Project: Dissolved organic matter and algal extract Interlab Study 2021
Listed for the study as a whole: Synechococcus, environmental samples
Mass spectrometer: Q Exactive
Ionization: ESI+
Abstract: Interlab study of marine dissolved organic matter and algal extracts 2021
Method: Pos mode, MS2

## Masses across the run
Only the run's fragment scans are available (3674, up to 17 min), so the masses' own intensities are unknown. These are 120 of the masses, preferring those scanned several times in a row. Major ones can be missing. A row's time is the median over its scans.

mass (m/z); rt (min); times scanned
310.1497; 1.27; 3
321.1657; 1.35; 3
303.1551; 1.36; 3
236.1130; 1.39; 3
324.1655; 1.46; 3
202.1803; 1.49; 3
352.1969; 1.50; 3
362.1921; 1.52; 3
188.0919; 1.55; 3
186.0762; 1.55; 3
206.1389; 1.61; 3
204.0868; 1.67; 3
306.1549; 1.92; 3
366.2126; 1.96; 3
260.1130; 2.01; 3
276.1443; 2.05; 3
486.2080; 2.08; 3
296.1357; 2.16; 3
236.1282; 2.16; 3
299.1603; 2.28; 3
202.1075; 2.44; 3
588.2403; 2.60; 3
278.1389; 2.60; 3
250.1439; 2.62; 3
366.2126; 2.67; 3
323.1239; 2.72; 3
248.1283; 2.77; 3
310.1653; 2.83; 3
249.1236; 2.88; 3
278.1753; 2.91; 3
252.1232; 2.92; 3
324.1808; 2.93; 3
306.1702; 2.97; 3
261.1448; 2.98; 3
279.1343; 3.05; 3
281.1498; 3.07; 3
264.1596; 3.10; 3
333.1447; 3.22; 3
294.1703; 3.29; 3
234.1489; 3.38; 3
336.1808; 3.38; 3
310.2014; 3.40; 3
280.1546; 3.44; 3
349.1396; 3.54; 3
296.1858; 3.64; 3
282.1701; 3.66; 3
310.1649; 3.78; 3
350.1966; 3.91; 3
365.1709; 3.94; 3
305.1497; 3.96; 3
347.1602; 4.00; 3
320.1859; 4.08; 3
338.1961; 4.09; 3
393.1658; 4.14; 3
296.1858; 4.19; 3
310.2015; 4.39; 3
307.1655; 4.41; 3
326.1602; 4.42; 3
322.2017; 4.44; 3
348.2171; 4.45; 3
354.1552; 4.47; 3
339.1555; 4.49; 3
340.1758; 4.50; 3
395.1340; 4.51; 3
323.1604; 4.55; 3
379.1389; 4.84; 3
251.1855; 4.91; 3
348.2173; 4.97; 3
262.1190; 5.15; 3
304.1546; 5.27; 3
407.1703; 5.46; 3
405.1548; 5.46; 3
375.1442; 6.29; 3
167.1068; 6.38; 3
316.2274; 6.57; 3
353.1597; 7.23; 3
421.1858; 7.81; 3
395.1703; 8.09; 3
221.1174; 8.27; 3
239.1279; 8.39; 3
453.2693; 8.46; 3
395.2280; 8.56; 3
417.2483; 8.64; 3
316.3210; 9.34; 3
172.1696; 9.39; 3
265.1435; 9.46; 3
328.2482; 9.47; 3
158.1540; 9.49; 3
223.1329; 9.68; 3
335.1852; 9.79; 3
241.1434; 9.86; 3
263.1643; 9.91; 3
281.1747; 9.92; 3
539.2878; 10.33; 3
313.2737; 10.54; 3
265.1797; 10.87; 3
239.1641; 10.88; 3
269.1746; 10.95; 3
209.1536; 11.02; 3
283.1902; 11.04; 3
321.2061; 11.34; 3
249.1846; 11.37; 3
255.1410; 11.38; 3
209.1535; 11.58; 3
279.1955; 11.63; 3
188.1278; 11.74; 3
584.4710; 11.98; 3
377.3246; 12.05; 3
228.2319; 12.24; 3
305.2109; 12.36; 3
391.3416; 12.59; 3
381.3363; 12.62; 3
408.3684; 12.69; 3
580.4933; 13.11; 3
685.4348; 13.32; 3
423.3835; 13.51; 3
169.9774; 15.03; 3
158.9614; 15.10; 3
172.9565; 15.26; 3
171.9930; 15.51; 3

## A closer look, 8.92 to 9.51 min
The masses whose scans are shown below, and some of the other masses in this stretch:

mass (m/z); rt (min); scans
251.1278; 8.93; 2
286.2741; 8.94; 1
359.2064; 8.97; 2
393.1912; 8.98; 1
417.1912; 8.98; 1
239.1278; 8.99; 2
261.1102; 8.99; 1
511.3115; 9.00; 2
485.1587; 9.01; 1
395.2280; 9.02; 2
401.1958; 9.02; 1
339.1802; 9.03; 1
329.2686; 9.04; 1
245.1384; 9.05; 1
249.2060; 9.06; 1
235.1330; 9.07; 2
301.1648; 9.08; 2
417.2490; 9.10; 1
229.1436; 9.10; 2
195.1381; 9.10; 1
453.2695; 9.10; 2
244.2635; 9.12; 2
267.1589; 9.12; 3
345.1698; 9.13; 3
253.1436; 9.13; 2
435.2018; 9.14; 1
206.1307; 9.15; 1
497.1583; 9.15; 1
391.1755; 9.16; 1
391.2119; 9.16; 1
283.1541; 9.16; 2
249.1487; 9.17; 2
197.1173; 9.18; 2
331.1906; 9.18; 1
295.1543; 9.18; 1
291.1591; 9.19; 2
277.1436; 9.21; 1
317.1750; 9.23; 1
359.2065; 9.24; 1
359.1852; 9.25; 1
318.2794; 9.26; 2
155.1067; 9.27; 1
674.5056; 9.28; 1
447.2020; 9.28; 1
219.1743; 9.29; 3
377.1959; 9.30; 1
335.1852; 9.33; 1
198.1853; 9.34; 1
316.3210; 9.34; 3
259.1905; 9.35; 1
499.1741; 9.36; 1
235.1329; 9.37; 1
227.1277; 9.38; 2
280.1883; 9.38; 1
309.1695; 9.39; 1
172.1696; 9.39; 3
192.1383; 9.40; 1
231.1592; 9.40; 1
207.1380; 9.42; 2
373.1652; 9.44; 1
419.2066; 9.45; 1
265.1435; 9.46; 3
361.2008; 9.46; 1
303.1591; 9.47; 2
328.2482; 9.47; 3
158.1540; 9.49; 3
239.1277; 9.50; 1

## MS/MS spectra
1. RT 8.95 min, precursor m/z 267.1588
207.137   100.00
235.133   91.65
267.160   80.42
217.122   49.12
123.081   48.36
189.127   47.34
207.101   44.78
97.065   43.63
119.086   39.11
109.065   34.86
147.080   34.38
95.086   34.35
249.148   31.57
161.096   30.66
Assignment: The ion is C15H23O4+. Confidence 1.00.
Annotated peaks:
m/z 267.160 C15H23O4+ (precursor)
m/z 235.133 C14H19O3+ (loss of CH4O)
m/z 217.122 C14H17O2+
m/z 189.127 C13H17O+ (loss of C2H6O3)
m/z 161.096 C11H13O+
m/z 147.080 C10H11O+
m/z 119.086 C9H11+
m/z 109.065 C7H9O+
m/z 97.065 C6H9O+
m/z 95.086 C7H11+

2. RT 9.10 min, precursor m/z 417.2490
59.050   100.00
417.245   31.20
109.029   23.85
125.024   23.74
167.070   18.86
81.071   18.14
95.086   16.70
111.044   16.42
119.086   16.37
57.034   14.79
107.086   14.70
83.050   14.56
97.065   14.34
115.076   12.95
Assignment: Best ion formula, uncertain: C21H37O8+. Confidence 0.61.
Annotated peaks:
m/z 417.245 C21H37O8+ (precursor)
m/z 167.070 C9H11O3+
m/z 125.024 C6H5O3+
m/z 119.086 C9H11+
m/z 115.076 C6H11O2+
m/z 111.044 C6H7O2+
m/z 109.029 C6H5O2+
m/z 107.086 C8H11+
m/z 97.065 C6H9O+
m/z 95.086 C7H11+
m/z 83.050 C5H7O+
m/z 81.071 C6H9+
m/z 59.050 C3H7O+
m/z 57.034 C3H5O+

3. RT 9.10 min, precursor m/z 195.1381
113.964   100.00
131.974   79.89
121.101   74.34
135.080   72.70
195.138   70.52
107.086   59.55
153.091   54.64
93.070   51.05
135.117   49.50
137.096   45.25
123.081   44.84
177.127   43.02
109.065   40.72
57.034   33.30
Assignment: C12H19O2+; most likely C12H18O2 as [M+H]+. No structure assigned. Confidence 0.89.
Annotated peaks:
m/z 195.138 C12H19O2+ (precursor)
m/z 177.127 C12H17O+ (loss of H2O)
m/z 153.091 C9H13O2+ (loss of C3H6)
m/z 137.096 C9H13O+ (loss of C3H6O)
m/z 135.117 C10H15+ (loss of C2H4O2)
m/z 135.080 C9H11O+ (loss of C3H8O)
m/z 109.065 C7H9O+ (loss of C5H10O)
m/z 107.086 C8H11+ (loss of C4H8O2)
m/z 93.070 C7H9+
m/z 57.034 C3H5O+

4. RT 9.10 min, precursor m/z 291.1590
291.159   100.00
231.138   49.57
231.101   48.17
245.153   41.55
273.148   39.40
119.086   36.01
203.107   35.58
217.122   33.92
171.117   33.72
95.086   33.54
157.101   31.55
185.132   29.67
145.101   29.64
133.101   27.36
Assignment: The ion is C17H23O4+. Confidence 1.00.
Annotated peaks:
m/z 291.159 C17H23O4+ (precursor)
m/z 273.148 C17H21O3+ (loss of H2O)
m/z 245.153 C16H21O2+ (loss of CH2O2)
m/z 231.101 C14H15O3+ (loss of C3H8O)
m/z 217.122 C14H17O2+ (loss of C3H6O2)
m/z 203.107 C13H15O2+ (loss of C4H8O2)
m/z 185.132 C14H17+
m/z 171.117 C13H15+
m/z 157.101 C12H13+
m/z 145.101 C11H13+
m/z 119.086 C9H11+
m/z 95.086 C7H11+

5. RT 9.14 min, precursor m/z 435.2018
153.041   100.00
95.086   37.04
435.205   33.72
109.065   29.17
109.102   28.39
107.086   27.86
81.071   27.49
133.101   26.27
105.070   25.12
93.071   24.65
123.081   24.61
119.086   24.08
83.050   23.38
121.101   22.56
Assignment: Best ion formula, uncertain: C23H31O8+. Confidence 0.82.
Annotated peaks:
m/z 435.205 C23H31O8+ (precursor)
m/z 119.086 C9H11+
m/z 109.102 C8H13+
m/z 109.065 C7H9O+
m/z 107.086 C8H11+
m/z 105.070 C8H9+
m/z 95.086 C7H11+
m/z 93.071 C7H9+
m/z 83.050 C5H7O+
m/z 81.071 C6H9+

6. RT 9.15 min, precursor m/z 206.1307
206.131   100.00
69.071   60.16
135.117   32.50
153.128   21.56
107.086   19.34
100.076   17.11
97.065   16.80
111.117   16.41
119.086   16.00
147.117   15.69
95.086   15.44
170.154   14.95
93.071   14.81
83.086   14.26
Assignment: Mass differences fit HCl to 170.154. Low-mass fragments fit 153.128 C10H17O+, 147.117 C11H15+, 135.117 C10H15+, 119.086 C9H11+, 111.117 C8H15+, 107.086 C8H11+, 100.076 C5H10NO+, 97.065 C6H9O+, 95.086 C7H11+, 93.071 C7H9+, 83.086 C6H11+.

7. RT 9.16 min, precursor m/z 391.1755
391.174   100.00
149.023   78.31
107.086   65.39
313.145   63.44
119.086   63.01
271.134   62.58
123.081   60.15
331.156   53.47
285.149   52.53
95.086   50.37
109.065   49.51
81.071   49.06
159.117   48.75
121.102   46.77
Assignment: C21H27O7+; most likely C21H26O7 as [M+H]+. No structure assigned. Confidence 0.90.
Annotated peaks:
m/z 391.174 C21H27O7+ (precursor)
m/z 331.156 C19H23O5+ (loss of C2H4O2)
m/z 313.145 C19H21O4+ (loss of C2H6O3)
m/z 285.149 C18H21O3+
m/z 271.134 C17H19O3+
m/z 159.117 C12H15+
m/z 149.023 C8H5O3+
m/z 119.086 C9H11+
m/z 109.065 C7H9O+
m/z 107.086 C8H11+
m/z 95.086 C7H11+
m/z 81.071 C6H9+

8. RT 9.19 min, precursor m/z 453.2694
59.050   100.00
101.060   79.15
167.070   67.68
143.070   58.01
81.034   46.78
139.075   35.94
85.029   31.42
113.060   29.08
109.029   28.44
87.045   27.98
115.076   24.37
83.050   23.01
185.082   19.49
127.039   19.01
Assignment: C21H41O10+; most likely C21H40O10 as [M+H]+. No structure assigned. Confidence 0.75.
Annotated peaks:
m/z 185.082 C9H13O4+
m/z 167.070 C9H11O3+
m/z 143.070 C7H11O3+
m/z 139.075 C8H11O2+
m/z 127.039 C6H7O3+
m/z 115.076 C6H11O2+
m/z 113.060 C6H9O2+
m/z 109.029 C6H5O2+
m/z 101.060 C5H9O2+
m/z 87.045 C4H7O2+
m/z 85.029 C4H5O2+
m/z 83.050 C5H7O+
m/z 81.034 C5H5O+
m/z 59.050 C3H7O+

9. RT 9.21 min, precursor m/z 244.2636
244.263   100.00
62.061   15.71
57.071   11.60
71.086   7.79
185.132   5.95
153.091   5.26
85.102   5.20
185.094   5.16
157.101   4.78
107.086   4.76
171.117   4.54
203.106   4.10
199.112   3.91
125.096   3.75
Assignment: The ion is C15H34NO+.

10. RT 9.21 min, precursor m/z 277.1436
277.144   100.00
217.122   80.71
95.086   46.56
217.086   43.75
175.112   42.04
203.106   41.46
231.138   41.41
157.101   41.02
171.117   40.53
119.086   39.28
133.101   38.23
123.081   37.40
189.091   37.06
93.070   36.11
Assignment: The ion is C16H21O4+. Confidence 0.99.
Annotated peaks:
m/z 277.144 C16H21O4+ (precursor)
m/z 231.138 C15H19O2+ (loss of CH2O2)
m/z 217.122 C14H17O2+ (loss of C2H4O2)
m/z 217.086 C13H13O3+ (loss of C3H8O)
m/z 203.106 C13H15O2+ (loss of C3H6O2)
m/z 189.091 C12H13O2+ (loss of C4H8O2)
m/z 175.112 C12H15O+
m/z 171.117 C13H15+
m/z 157.101 C12H13+
m/z 119.086 C9H11+
m/z 95.086 C7H11+
m/z 93.070 C7H9+

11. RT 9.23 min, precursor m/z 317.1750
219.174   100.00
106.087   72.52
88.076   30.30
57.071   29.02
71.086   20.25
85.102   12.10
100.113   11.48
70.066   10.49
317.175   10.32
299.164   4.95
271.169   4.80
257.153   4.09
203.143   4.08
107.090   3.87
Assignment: Low-mass fragments fit 106.087 C4H12NO2+, 100.113 C6H14N+, 88.076 C4H10NO+, 85.102 C6H13+, 71.086 C5H11+, 70.066 C4H8N+.

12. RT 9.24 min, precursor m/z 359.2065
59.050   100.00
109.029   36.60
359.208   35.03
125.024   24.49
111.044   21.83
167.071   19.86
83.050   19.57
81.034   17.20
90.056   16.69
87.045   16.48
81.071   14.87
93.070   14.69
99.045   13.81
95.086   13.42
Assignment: C18H31O7+; most likely C18H30O7 as [M+H]+. No structure assigned. Confidence 0.85.
Annotated peaks:
m/z 359.208 C18H31O7+ (precursor)
m/z 167.071 C9H11O3+
m/z 125.024 C6H5O3+
m/z 111.044 C6H7O2+
m/z 109.029 C6H5O2+
m/z 99.045 C5H7O2+
m/z 95.086 C7H11+
m/z 93.070 C7H9+
m/z 87.045 C4H7O2+
m/z 83.050 C5H7O+
m/z 81.071 C6H9+
m/z 81.034 C5H5O+
m/z 59.050 C3H7O+

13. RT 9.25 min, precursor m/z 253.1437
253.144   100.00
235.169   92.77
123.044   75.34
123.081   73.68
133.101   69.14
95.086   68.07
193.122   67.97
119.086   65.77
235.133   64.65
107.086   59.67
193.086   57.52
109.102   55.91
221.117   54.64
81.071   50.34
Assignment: The ion is C14H21O4+. Confidence 1.00.
Annotated peaks:
m/z 253.144 C14H21O4+ (precursor)
m/z 235.133 C14H19O3+ (loss of H2O)
m/z 221.117 C13H17O3+ (loss of CH4O)
m/z 193.122 C12H17O2+ (loss of C2H4O2)
m/z 193.086 C11H13O3+ (loss of C3H8O)
m/z 123.044 C7H7O2+
m/z 119.086 C9H11+
m/z 109.102 C8H13+
m/z 107.086 C8H11+
m/z 95.086 C7H11+
m/z 81.071 C6H9+

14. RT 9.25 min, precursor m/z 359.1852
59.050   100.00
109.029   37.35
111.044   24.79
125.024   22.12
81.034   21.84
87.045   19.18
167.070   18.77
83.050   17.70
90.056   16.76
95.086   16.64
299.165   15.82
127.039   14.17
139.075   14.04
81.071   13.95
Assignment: The ion is C21H27O5+. Confidence 1.00.
Annotated peaks:
m/z 299.165 C19H23O3+ (loss of C2H4O2)
m/z 167.070 C9H11O3+
m/z 139.075 C8H11O2+
m/z 127.039 C6H7O3+
m/z 125.024 C6H5O3+
m/z 111.044 C6H7O2+
m/z 109.029 C6H5O2+
m/z 95.086 C7H11+
m/z 87.045 C4H7O2+
m/z 83.050 C5H7O+
m/z 81.071 C6H9+
m/z 81.034 C5H5O+
m/z 59.050 C3H7O+

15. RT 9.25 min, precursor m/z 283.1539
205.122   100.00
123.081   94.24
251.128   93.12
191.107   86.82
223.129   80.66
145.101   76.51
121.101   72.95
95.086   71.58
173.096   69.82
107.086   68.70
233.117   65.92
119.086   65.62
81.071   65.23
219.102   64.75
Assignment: C15H23O5+; most likely C15H22O5 as [M+H]+. No structure assigned. Confidence 0.78.
Annotated peaks:
m/z 251.128 C14H19O4+ (loss of CH4O)
m/z 233.117 C14H17O3+
m/z 219.102 C13H15O3+
m/z 205.122 C13H17O2+ (loss of C2H6O3)
m/z 191.107 C12H15O2+ (loss of C3H8O3)
m/z 173.096 C12H13O+
m/z 145.101 C11H13+
m/z 119.086 C9H11+
m/z 107.086 C8H11+
m/z 95.086 C7H11+
m/z 81.071 C6H9+

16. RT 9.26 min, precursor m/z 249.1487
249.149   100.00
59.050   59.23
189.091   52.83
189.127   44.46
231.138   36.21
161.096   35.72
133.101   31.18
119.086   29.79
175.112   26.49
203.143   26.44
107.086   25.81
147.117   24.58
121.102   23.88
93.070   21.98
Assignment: The ion is C15H21O3+. Confidence 1.00.
Annotated peaks:
m/z 249.149 C15H21O3+ (precursor)
m/z 231.138 C15H19O2+ (loss of H2O)
m/z 203.143 C14H19O+ (loss of CH2O2)
m/z 189.127 C13H17O+ (loss of C2H4O2)
m/z 189.091 C12H13O2+ (loss of C3H8O)
m/z 175.112 C12H15O+ (loss of C3H6O2)
m/z 161.096 C11H13O+ (loss of C4H8O2)
m/z 147.117 C11H15+
m/z 119.086 C9H11+
m/z 107.086 C8H11+
m/z 93.070 C7H9+
m/z 59.050 C3H7O+

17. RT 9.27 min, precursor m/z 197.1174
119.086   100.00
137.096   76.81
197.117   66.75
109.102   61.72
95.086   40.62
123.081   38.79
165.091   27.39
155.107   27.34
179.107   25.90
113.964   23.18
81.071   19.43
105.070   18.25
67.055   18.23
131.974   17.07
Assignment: The ion is C11H17O3+. Confidence 1.00.
Annotated peaks:
m/z 197.117 C11H17O3+ (precursor)
m/z 179.107 C11H15O2+ (loss of H2O)
m/z 165.091 C10H13O2+ (loss of CH4O)
m/z 155.107 C9H15O2+ (loss of C2H2O)
m/z 137.096 C9H13O+ (loss of C2H4O2)
m/z 119.086 C9H11+ (loss of C2H6O3)
m/z 109.102 C8H13+ (loss of C3H4O3)
m/z 105.070 C8H9+ (loss of C3H8O3)
m/z 95.086 C7H11+
m/z 81.071 C6H9+
m/z 67.055 C5H7+

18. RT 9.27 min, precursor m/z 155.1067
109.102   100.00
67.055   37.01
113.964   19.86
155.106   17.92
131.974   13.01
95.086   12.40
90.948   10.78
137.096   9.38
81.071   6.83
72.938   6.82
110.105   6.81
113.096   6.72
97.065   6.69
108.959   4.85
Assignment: C9H15O2+; most likely C9H14O2 as [M+H]+. No structure assigned. Confidence 0.88.
Annotated peaks:
m/z 155.106 C9H15O2+ (precursor)
m/z 137.096 C9H13O+ (loss of H2O)
m/z 113.096 C7H13O+ (loss of C2H2O)
m/z 109.102 C8H13+ (loss of CH2O2)
m/z 97.065 C6H9O+ (loss of C3H6O)
m/z 95.086 C7H11+ (loss of C2H4O2)
m/z 81.071 C6H9+ (loss of C3H6O2)
m/z 67.055 C5H7+ (loss of C4H8O2)

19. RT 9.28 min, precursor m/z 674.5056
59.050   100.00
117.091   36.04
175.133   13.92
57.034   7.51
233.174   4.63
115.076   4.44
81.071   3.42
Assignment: C33H68O12, seen as [M+NH4]+; assigned to PPG (11), CC(O)COC(C)COC(C)COC(C)COC(C)COC(C)COC(C)COC(C)COC(C)COC(C)COC(C)CO. Confidence 0.91. Class: Organooxygen compounds.
Annotated peaks:
m/z 175.133 C9H19O3+
m/z 117.091 C6H13O2+
m/z 115.076 C6H11O2+
m/z 59.050 C3H7O+
m/z 57.034 C3H5O+
Ranked candidates for C33H68O12 [M+NH4]+:
PPG (11), CC(O)COC(C)COC(C)COC(C)COC(C)COC(C)COC(C)COC(C)COC(C)COC(C)COC(C)CO, p=91%
other, p=9%

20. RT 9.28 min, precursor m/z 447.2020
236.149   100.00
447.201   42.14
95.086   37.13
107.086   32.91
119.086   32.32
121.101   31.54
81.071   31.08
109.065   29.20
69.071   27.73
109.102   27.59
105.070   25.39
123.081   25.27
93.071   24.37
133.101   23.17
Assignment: The ion is C24H31O8+. Confidence 1.00.
Annotated peaks:
m/z 447.201 C24H31O8+ (precursor)
m/z 119.086 C9H11+
m/z 109.102 C8H13+
m/z 109.065 C7H9O+
m/z 107.086 C8H11+
m/z 105.070 C8H9+
m/z 95.086 C7H11+
m/z 93.071 C7H9+
m/z 81.071 C6H9+
m/z 69.071 C5H9+

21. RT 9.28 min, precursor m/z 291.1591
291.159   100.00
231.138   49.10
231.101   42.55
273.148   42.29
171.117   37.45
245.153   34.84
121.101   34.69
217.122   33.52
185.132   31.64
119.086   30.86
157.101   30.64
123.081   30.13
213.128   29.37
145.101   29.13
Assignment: The ion is C17H23O4+. Confidence 1.00.
Annotated peaks:
m/z 291.159 C17H23O4+ (precursor)
m/z 273.148 C17H21O3+ (loss of H2O)
m/z 245.153 C16H21O2+ (loss of CH2O2)
m/z 217.122 C14H17O2+ (loss of C3H6O2)
m/z 213.128 C15H17O+ (loss of C2H6O3)
m/z 185.132 C14H17+
m/z 171.117 C13H15+
m/z 157.101 C12H13+
m/z 145.101 C11H13+
m/z 119.086 C9H11+

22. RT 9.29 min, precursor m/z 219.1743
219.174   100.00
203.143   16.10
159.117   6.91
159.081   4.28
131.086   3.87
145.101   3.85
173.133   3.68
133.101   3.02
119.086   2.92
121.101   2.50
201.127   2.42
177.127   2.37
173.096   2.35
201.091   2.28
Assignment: The ion is C15H23O+. Confidence 1.00.
Annotated peaks:
m/z 219.174 C15H23O+ (precursor)
m/z 203.143 C14H19O+ (loss of CH4)
m/z 177.127 C12H17O+ (loss of C3H6)
m/z 173.133 C13H17+ (loss of C2H6O)
m/z 159.117 C12H15+ (loss of C3H8O)
m/z 145.101 C11H13+ (loss of C4H10O)
m/z 131.086 C10H11+ (loss of C5H12O)
m/z 119.086 C9H11+

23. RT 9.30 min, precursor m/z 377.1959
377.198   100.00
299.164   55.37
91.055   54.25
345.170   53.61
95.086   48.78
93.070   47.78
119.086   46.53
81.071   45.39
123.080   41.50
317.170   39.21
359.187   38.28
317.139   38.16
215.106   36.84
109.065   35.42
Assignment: C21H29O6+; most likely C21H28O6 as [M+H]+. No structure assigned. Confidence 0.71.
Annotated peaks:
m/z 377.198 C21H29O6+ (precursor)
m/z 359.187 C21H27O5+ (loss of H2O)
m/z 345.170 C20H25O5+ (loss of CH4O)
m/z 317.139 C18H21O5+ (loss of C3H8O)
m/z 299.164 C19H23O3+ (loss of C2H6O3)
m/z 215.106 C14H15O2+
m/z 119.086 C9H11+
m/z 109.065 C7H9O+
m/z 95.086 C7H11+
m/z 93.070 C7H9+
m/z 91.055 C7H7+
m/z 81.071 C6H9+
Ranked candidates for C21H28O6 [M+H]+:
COC1C(O)(C(C)C)CC2OC23C2(C)CCC4=C(COC4=O)C2CC2OC213, p=4%
COC1C2(C(C)C)OC2C2OC23C2(C)CCC4=C(COC4=O)C2CCC13O, p=4%
COC1C2(C(C)C)OC2C2OC23C2(C)CCC4=C(COC4=O)C2COC13C, p=3%
other, p=89%

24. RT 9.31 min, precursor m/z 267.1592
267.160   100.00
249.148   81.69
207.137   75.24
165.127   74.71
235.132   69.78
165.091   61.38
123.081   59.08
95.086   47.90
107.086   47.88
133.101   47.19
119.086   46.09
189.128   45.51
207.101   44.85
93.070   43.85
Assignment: The ion is C15H23O4+. Confidence 1.00.
Annotated peaks:
m/z 267.160 C15H23O4+ (precursor)
m/z 189.128 C13H17O+ (loss of C2H6O3)
m/z 165.127 C11H17O+
m/z 165.091 C10H13O2+
m/z 119.086 C9H11+
m/z 107.086 C8H11+
m/z 95.086 C7H11+
m/z 93.070 C7H9+

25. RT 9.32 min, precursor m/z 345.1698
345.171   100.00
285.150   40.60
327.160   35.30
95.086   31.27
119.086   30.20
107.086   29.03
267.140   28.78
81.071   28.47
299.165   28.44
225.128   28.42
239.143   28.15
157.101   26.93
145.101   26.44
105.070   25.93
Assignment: The ion is C20H25O5+. Confidence 1.00.
Annotated peaks:
m/z 345.171 C20H25O5+ (precursor)
m/z 327.160 C20H23O4+ (loss of H2O)
m/z 299.165 C19H23O3+ (loss of CH2O2)
m/z 285.150 C18H21O3+ (loss of C2H4O2)
m/z 239.143 C17H19O+
m/z 225.128 C16H17O+
m/z 157.101 C12H13+
m/z 145.101 C11H13+
m/z 119.086 C9H11+
m/z 107.086 C8H11+
m/z 105.070 C8H9+
m/z 95.086 C7H11+
m/z 81.071 C6H9+

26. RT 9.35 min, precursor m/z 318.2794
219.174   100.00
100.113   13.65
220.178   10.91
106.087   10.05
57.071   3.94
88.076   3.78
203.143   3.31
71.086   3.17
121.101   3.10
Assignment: The ion is C21H36NO+. Confidence 1.00.
Annotated peaks:
m/z 219.174 C15H23O+ (loss of C6H13N)
m/z 100.113 C6H14N+

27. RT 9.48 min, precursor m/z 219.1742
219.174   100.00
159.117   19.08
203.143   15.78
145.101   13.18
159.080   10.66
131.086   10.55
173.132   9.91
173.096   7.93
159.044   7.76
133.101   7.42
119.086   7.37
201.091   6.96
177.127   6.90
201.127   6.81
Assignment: The ion is C15H23O+. Confidence 1.00.
Annotated peaks:
m/z 219.174 C15H23O+ (precursor)
m/z 203.143 C14H19O+ (loss of CH4)
m/z 177.127 C12H17O+ (loss of C3H6)
m/z 173.132 C13H17+ (loss of C2H6O)
m/z 159.117 C12H15+ (loss of C3H8O)
m/z 145.101 C11H13+ (loss of C4H10O)
m/z 131.086 C10H11+ (loss of C5H12O)
m/z 119.086 C9H11+

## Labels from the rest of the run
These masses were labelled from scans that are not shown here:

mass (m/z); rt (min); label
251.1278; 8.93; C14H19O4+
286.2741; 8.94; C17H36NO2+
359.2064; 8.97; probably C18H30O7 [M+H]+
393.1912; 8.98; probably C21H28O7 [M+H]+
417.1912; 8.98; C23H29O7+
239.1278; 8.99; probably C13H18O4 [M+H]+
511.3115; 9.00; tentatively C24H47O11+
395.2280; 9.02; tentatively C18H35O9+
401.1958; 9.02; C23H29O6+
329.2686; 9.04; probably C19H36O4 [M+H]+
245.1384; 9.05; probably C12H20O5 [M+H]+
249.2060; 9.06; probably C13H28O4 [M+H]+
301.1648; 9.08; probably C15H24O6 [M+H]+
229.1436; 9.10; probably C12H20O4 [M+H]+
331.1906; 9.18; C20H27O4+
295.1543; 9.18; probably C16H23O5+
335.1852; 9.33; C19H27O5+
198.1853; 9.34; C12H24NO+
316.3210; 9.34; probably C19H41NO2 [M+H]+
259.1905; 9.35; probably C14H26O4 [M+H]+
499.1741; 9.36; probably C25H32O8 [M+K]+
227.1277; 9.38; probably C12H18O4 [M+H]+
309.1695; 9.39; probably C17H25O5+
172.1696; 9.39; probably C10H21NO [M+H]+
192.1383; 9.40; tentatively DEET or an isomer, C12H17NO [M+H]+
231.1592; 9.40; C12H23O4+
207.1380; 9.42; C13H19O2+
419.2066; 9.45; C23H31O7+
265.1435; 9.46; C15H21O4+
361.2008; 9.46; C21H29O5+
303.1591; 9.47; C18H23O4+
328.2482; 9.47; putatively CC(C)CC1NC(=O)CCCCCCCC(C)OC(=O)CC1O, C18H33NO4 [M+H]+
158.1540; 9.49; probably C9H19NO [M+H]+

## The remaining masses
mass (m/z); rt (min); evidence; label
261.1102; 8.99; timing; probably [M+Na]+ of the molecule that gives 239.1278 (C13H18O4)
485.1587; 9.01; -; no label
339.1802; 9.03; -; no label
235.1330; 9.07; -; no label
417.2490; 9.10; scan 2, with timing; probably [M+H-2H2O]+ of the molecule that gives 453.2695 (C21H40O10)
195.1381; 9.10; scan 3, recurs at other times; probably C12H18O2 [M+H]+ (perhaps background, or a peak's tail)
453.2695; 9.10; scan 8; probably C21H40O10 [M+H]+
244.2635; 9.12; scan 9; probably C15H34NO+
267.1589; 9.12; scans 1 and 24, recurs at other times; C15H23O4+ (perhaps background, or a peak's tail)
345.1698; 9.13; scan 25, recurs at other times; C20H25O5+ (perhaps background, or a peak's tail)
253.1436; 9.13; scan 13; C14H21O4+
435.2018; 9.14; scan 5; tentatively C23H31O8+
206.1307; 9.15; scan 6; no label
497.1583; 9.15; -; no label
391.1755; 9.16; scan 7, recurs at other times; probably C21H26O7 [M+H]+ (perhaps background, or a peak's tail)
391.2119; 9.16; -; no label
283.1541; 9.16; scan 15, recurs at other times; probably C15H22O5 [M+H]+ (perhaps background, or a peak's tail)
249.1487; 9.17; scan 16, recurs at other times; C15H21O3+ (perhaps background, or a peak's tail)
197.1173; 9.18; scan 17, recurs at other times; C11H17O3+ (perhaps background, or a peak's tail)
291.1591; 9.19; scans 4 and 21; C17H23O4+
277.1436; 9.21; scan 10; C16H21O4+
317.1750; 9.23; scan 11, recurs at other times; no label (perhaps background, or a peak's tail)
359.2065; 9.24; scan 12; probably C18H30O7 [M+H]+
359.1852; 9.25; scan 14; C21H27O5+
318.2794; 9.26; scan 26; C21H36NO+
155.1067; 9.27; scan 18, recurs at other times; probably C9H14O2 [M+H]+ (perhaps background, or a peak's tail)
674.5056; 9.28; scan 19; PPG (11), C33H68O12 [M+NH4]+, usually a lab contaminant
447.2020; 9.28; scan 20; C24H31O8+
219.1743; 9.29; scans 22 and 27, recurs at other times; C15H23O+ (perhaps background, or a peak's tail)
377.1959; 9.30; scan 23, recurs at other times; probably C21H28O6 [M+H]+ (perhaps background, or a peak's tail)
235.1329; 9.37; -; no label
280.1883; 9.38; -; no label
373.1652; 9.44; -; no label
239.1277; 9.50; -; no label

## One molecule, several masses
- At 8.99 min, 2 masses probably come from one molecule, C13H18O4: 239.1278 [M+H]+ and 261.1102 [M+Na]+.
- At 9.10 min, 2 masses probably come from one molecule, C21H40O10: 453.2695 [M+H]+ and 417.2490 [M+H-2H2O]+.